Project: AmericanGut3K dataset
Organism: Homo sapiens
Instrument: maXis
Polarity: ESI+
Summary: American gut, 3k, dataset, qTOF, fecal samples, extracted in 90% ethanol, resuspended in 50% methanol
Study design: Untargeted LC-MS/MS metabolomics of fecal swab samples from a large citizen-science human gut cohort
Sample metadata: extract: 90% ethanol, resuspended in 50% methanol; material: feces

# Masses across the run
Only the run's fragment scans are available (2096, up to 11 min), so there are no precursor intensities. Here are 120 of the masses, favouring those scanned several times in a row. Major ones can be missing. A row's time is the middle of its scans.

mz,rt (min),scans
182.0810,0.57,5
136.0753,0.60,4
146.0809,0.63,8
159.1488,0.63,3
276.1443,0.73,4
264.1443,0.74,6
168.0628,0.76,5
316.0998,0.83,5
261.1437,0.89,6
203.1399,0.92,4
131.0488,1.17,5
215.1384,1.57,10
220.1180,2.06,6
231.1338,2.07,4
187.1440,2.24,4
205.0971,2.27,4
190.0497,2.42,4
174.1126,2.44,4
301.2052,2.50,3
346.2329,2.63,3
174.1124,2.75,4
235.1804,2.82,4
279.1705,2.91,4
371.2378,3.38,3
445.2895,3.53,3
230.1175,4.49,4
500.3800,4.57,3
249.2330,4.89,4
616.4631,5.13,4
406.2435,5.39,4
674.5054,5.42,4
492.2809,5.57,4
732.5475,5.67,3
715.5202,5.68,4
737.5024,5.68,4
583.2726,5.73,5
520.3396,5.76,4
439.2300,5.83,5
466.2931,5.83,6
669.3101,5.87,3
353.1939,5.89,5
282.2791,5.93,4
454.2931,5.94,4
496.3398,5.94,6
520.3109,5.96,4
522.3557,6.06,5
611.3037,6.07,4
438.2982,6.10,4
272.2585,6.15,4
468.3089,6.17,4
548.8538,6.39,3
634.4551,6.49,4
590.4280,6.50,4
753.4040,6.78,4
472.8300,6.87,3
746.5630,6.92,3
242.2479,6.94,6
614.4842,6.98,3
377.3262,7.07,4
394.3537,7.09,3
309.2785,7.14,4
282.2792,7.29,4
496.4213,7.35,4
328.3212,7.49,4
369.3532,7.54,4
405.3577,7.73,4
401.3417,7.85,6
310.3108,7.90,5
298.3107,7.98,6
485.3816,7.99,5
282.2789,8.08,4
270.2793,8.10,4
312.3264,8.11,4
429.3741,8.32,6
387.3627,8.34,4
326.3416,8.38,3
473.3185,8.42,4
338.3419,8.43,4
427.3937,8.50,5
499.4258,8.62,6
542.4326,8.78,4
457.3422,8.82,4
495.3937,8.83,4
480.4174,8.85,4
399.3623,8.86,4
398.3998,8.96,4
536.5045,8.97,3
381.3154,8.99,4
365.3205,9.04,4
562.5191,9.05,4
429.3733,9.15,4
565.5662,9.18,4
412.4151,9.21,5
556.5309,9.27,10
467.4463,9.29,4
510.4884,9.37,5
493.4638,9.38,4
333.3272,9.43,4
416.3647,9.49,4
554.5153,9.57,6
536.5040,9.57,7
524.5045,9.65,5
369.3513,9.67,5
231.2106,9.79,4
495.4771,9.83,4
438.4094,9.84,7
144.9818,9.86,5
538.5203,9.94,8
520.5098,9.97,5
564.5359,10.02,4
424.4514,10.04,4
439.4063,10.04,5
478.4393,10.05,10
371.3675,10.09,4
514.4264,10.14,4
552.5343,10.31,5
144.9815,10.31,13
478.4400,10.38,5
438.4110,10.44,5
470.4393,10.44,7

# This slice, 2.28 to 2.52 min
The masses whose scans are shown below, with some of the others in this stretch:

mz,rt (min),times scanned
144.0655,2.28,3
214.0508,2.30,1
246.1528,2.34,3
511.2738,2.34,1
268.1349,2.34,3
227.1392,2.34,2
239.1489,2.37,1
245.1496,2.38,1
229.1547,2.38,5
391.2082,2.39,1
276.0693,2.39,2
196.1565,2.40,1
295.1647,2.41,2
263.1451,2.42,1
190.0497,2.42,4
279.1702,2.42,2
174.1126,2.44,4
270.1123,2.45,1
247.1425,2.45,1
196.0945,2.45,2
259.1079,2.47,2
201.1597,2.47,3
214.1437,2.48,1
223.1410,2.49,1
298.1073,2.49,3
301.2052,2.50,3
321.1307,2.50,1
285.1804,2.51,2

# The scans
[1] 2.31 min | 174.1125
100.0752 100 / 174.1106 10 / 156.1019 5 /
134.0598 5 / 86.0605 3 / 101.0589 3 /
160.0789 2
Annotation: Likely formula C8H15NO3 ([M+H]+, ion C8H16NO3+).
Peak formulas, by exact mass:
100.0752 C5H10NO+ loss of C3H6O2
156.1019 C8H14NO2+ loss of H2O
174.1106 precursor

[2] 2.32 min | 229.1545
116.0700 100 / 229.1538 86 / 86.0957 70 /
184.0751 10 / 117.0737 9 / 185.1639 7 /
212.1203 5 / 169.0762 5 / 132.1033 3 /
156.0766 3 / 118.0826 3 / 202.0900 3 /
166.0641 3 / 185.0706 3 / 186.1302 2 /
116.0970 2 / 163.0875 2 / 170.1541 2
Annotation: Likely formula C11H20N2O3 ([M+H]+, ion C11H21N2O3+). A better scan would help confirm this.
Candidates for C11H20N2O3 [M+H]+, with the chance of each:
H-Ile-Pro-OH, CCC(C)C(N)C(=O)N1CCCC1C(=O)O (0.10)
Leucylproline, CC(C)CC(N)C(=O)N1CCCC1C(=O)O (0.08)
none of these (0.82)
Peak formulas, by exact mass:
86.0957 C5H12N+
116.0700 C5H10NO2+
185.1639 C10H21N2O+ loss of CO2
229.1538 precursor

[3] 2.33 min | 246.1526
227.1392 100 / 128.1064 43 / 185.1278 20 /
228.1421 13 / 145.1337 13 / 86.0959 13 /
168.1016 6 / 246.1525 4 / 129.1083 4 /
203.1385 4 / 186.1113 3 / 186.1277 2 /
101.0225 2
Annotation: Fragments with one fitting formula: 128.1064 C7H14NO+, 86.0959 C5H12N+. Formula: undetermined. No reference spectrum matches.

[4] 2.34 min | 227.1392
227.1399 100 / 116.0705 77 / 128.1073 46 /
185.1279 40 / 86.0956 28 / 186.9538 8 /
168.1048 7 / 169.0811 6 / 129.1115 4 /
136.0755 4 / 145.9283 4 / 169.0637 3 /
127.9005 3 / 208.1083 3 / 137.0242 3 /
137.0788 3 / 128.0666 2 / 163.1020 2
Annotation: Likely formula C11H18N2O3 ([M+H]+, ion C11H19N2O3+).
Peak formulas, by exact mass:
86.0956 C5H12N+
116.0705 C5H10NO2+
128.1073 C7H14NO+ loss of C4H5NO2
136.0755 C8H10NO+ loss of C3H9NO2
185.1279 C9H17N2O2+ loss of C2H2O
227.1399 precursor

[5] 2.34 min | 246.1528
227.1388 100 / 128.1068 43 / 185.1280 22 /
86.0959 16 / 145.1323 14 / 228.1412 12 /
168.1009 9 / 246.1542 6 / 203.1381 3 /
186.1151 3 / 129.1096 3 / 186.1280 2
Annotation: Tentative composition C11H21N2O4+. The selected precursor is its M+1 isotope peak.

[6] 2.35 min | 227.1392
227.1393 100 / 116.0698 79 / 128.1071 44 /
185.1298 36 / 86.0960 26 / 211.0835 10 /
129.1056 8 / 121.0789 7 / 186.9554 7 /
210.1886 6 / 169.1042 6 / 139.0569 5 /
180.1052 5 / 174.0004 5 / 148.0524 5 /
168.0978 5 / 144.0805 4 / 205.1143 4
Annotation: Tentative composition C11H19N2O3+. Likely class: Carboxylic acids and derivatives.
Peak formulas, by exact mass:
86.0960 C5H12N+
116.0698 C5H10NO2+
128.1071 C7H14NO+ loss of C4H5NO2
144.0805 C10H10N+
227.1393 precursor

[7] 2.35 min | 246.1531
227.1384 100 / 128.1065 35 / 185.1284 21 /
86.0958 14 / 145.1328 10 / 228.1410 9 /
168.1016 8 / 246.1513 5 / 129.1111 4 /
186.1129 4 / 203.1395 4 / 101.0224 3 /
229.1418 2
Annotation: Tentative composition C11H21N2O4+. The selected precursor is its M+1 isotope peak.

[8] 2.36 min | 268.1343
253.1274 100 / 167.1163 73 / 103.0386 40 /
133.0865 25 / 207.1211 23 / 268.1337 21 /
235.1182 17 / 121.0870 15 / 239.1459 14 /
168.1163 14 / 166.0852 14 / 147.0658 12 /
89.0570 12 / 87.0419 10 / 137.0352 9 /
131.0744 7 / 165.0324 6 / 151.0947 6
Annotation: Fragments with one fitting formula: 147.0658 C7H7N4+. Formula: undetermined. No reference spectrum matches.

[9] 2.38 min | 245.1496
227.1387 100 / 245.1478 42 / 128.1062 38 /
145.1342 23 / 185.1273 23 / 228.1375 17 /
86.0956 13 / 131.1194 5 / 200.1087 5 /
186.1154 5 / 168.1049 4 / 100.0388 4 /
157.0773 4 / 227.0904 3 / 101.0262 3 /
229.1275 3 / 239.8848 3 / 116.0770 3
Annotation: Ion formula C11H21N2O4+; adduct and structure open. This ion alone may not settle the call.
Peak formulas, by exact mass:
86.0956 C5H12N+
128.1062 C7H14NO+
185.1273 C9H17N2O2+ loss of C2H4O2
227.1387 C11H19N2O3+ loss of H2O
245.1478 precursor

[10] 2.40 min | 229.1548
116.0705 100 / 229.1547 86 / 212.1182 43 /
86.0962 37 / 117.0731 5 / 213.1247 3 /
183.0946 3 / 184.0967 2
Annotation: Likely formula C11H20N2O3 ([M+H]+, ion C11H21N2O3+). Likely class: Carboxylic acids and derivatives. A better scan would help confirm this.
Candidates for C11H20N2O3 [M+H]+, with the chance of each:
H-Ile-Pro-OH, CCC(C)C(N)C(=O)N1CCCC1C(=O)O (0.09)
Leucylproline, CC(C)CC(N)C(=O)N1CCCC1C(=O)O (0.06)
none of these (0.85)
Peak formulas, by exact mass:
86.0962 C5H12N+
116.0705 C5H10NO2+
229.1547 precursor

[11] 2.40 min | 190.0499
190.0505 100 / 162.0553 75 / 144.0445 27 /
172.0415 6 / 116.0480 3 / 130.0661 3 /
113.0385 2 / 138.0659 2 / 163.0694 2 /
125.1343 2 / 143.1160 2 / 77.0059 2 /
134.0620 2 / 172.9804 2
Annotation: [M+H]+ of C10H7NO3; best candidate, uncertain: Kynurenic acid, O=C(O)c1cc(=O)c2ccccc2[nH]1. A better scan would help confirm this.
Candidates for C10H7NO3 [M+H]+, with the chance of each:
Kynurenic acid, O=C(O)c1cc(=O)c2ccccc2[nH]1 (0.54)
8-hydroxy-2-quinolinecarboxylic acid, O=C(O)c1ccc2cccc(O)c2n1 (0.10)
none of these (0.36)
Peak formulas, by exact mass:
144.0445 C9H6NO+ loss of CH2O2
162.0553 C9H8NO2+ loss of CO
190.0505 precursor

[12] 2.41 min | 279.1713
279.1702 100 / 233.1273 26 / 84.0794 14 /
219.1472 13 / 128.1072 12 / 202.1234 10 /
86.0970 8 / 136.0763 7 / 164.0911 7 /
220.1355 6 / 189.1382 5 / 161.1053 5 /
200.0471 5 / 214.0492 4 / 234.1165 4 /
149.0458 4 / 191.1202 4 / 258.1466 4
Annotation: Formula: undetermined. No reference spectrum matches.

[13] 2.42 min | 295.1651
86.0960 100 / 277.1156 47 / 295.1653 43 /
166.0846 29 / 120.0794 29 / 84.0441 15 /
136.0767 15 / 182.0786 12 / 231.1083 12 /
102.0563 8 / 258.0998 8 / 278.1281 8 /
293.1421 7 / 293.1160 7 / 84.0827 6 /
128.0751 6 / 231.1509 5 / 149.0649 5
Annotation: Ion formula C15H23N2O4+; adduct and structure open. A better scan would help confirm this.

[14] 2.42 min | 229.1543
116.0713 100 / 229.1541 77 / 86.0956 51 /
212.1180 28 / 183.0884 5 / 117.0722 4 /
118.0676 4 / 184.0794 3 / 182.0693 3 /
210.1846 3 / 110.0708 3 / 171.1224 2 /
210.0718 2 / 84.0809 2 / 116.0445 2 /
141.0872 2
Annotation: Ion formula C11H21N2O3+; adduct and structure open. A better scan would help confirm this.

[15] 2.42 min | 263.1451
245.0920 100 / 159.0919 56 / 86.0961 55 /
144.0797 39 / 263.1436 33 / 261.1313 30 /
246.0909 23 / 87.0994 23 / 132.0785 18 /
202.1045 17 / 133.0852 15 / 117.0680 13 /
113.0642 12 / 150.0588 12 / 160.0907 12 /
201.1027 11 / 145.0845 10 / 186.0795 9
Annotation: Formula: undetermined. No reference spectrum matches.

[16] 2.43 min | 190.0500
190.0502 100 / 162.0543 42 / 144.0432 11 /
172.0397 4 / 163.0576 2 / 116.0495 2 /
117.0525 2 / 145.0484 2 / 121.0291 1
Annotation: [M+H]+ of C10H7NO3; best candidate, uncertain: Kynurenic acid, O=C(O)c1cc(=O)c2ccccc2[nH]1. A better scan would help confirm this.
Candidates for C10H7NO3 [M+H]+, with the chance of each:
Kynurenic acid, O=C(O)c1cc(=O)c2ccccc2[nH]1 (0.54)
8-hydroxy-2-quinolinecarboxylic acid, O=C(O)c1ccc2cccc(O)c2n1 (0.10)
none of these (0.36)
Peak formulas, by exact mass:
116.0495 C8H6N+ loss of C2H2O3
144.0432 C9H6NO+ loss of CH2O2
162.0543 C9H8NO2+ loss of CO
172.0397 C10H6NO2+ loss of H2O
190.0502 precursor

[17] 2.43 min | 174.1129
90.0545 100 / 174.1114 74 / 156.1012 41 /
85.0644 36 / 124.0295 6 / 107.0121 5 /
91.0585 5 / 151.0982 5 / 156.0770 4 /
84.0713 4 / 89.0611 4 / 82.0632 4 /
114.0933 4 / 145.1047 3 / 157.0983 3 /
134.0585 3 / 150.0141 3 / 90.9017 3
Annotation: Likely formula C8H15NO3 ([M+H]+, ion C8H16NO3+). A better scan would help confirm this.
Candidates for C8H15NO3 [M+H]+, with the chance of each:
swainsonine, OC1CN2CCCC(O)C2C1O (0.40)
1-(hydroxymethyl)-2,3,5,6,7,8-hexahydropyrrolizine-1,2-diol, OCC1(O)C(O)CN2CCCC21 (0.05)
1,2,3,5,6,7,8,8a-octahydroindolizine-1,7,8-triol, OC1CCN2CCC(O)C2C1O (0.05)
none of these (0.50)
Peak formulas, by exact mass:
85.0644 C5H9O+ loss of C3H7NO2
90.0545 C3H8NO2+ loss of C5H8O
156.1012 C8H14NO2+ loss of H2O
174.1114 precursor

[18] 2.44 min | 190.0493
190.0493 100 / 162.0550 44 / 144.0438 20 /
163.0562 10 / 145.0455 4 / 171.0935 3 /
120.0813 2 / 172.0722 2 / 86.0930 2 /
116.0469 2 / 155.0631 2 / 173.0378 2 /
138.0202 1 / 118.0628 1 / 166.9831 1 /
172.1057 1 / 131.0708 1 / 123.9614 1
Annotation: [M+H]+ of C10H7NO3; best candidate, uncertain: Kynurenic acid, O=C(O)c1cc(=O)c2ccccc2[nH]1. A better scan would help confirm this.
Candidates for C10H7NO3 [M+H]+, with the chance of each:
Kynurenic acid, O=C(O)c1cc(=O)c2ccccc2[nH]1 (0.60)
8-hydroxy-2-quinolinecarboxylic acid, O=C(O)c1ccc2cccc(O)c2n1 (0.04)
none of these (0.36)
Peak formulas, by exact mass:
144.0438 C9H6NO+ loss of CH2O2
162.0550 C9H8NO2+ loss of CO
190.0493 precursor

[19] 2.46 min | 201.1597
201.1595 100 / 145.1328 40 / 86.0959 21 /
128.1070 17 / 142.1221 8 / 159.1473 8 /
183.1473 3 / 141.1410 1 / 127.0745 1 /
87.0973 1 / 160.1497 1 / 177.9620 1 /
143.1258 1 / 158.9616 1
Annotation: Level 2: C10H20N2O2 | [M+H]+ | CCC(=O)NCCCCCNC(C)=O.
Peak formulas, by exact mass:
86.0959 C5H12N+
128.1070 C7H14NO+ loss of C3H7NO
142.1221 C8H16NO+ loss of C2H5NO
145.1328 C7H17N2O+ loss of C3H4O
201.1595 precursor

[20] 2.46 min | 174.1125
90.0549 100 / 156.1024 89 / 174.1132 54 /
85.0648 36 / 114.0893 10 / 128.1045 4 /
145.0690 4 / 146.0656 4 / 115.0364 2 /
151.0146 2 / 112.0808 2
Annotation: Likely formula C8H15NO3 ([M+H]+, ion C8H16NO3+). A better scan would help confirm this.
Candidates for C8H15NO3 [M+H]+, with the chance of each:
swainsonine, OC1CN2CCCC(O)C2C1O (0.44)
1-(hydroxymethyl)-2,3,5,6,7,8-hexahydropyrrolizine-1,2-diol, OCC1(O)C(O)CN2CCCC21 (0.06)
1,2,3,5,6,7,8,8a-octahydroindolizine-1,7,8-triol, OC1CCN2CCC(O)C2C1O (0.05)
none of these (0.45)
Peak formulas, by exact mass:
85.0648 C5H9O+ loss of C3H7NO2
90.0549 C3H8NO2+ loss of C5H8O
156.1024 C8H14NO2+ loss of H2O
174.1132 precursor

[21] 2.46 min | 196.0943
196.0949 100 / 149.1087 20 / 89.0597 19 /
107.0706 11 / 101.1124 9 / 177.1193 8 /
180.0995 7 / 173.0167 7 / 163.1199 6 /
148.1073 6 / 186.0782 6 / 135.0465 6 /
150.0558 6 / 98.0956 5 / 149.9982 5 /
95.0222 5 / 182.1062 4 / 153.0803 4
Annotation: Appears at about the same time as scan 1, and together they fit one molecule, C8H15NO3, as [M+H]+ there and [M+Na]+ here. So this ion is probably C8H15NNaO3+.

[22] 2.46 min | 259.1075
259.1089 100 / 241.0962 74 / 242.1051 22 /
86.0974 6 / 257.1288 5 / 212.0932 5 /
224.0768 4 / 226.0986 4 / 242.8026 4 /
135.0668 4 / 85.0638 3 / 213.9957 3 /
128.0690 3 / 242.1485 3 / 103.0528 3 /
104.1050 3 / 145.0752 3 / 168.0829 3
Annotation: Neutral losses: H2O to 241.0962. Ranked ion formulas (unconfirmed): C14H15N2O3+, score 0.94. The first would be C14H14N2O3 as [M+H]+. Assuming C14H15N2O3+: assigned ions: 241.0962 C14H13N2O2+, 145.0752 C9H9N2+, 85.0638 C5H9O+. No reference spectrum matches.

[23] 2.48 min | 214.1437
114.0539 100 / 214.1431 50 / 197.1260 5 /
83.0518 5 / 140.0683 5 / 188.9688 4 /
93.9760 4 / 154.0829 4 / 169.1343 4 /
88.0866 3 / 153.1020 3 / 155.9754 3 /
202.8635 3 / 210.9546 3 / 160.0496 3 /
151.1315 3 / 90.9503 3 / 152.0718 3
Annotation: Tentative composition C11H20NO3+.
Peak formulas, by exact mass:
114.0539 C5H8NO2+
214.1431 precursor

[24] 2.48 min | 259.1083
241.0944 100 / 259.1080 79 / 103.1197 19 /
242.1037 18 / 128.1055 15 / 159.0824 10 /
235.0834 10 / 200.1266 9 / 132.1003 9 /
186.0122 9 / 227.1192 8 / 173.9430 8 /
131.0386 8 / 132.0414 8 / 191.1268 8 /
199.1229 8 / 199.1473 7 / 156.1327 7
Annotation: Ion formula C14H15N2O3+; adduct and structure open. A better scan would help confirm this.

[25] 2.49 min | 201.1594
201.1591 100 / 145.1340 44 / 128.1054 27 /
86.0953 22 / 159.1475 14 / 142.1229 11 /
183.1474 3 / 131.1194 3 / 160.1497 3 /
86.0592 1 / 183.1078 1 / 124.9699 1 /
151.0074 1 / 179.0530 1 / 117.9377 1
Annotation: Likely formula C10H20N2O2 ([M+H]+, ion C10H21N2O2+). A better scan would help confirm this.
Candidates for C10H20N2O2 [M+H]+, with the chance of each:
CCC(=O)NCCCCCNC(C)=O (in silico) (0.10)
none of these (0.90)
Peak formulas, by exact mass:
86.0953 C5H12N+
142.1229 C8H16NO+ loss of C2H5NO
145.1340 C7H17N2O+ loss of C3H4O
201.1591 precursor

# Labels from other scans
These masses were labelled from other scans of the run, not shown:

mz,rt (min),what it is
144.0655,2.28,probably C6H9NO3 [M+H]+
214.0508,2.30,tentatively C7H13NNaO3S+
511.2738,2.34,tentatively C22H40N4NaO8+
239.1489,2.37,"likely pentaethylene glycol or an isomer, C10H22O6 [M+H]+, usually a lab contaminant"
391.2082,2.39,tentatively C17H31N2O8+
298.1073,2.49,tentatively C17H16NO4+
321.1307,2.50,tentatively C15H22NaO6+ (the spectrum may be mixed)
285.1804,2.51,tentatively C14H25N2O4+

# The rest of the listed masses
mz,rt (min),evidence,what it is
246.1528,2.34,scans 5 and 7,perhaps an isotope peak of C11H21N2O4+
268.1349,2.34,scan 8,unknown
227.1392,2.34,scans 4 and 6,probably C11H18N2O3 [M+H]+
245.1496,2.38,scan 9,probably C11H21N2O4+
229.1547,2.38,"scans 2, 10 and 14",probably C11H20N2O3 [M+H]+
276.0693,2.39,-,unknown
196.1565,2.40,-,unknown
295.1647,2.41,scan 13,probably C15H23N2O4+
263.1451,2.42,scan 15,unknown
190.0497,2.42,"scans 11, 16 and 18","tentatively Kynurenic acid, C10H7NO3 [M+H]+"
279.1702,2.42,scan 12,unknown
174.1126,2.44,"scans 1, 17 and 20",probably C8H15NO3 [M+H]+
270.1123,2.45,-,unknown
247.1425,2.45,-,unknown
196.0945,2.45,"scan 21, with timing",probably [M+Na]+ of the molecule that gives 174.1126 (C8H15NO3)
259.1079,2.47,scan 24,probably C14H15N2O3+
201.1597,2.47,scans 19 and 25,"putatively CCC(=O)NCCCCCNC(C)=O, C10H20N2O2 [M+H]+"
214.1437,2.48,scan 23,tentatively C11H20NO3+
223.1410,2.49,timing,probably [M+Na]+ of the molecule that gives 201.1597 (putatively CCC(=O)NCCCCCNC(C)=O)
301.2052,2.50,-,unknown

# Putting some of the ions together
- At 2.44 min, 2 masses probably come from one molecule, C8H15NO3: 174.1126 [M+H]+ and 196.0945 [M+Na]+.
- At 2.47 min, 2 masses probably come from one molecule, putatively CCC(=O)NCCCCCNC(C)=O (C10H20N2O2): 201.1597 [M+H]+ and 223.1410 [M+Na]+.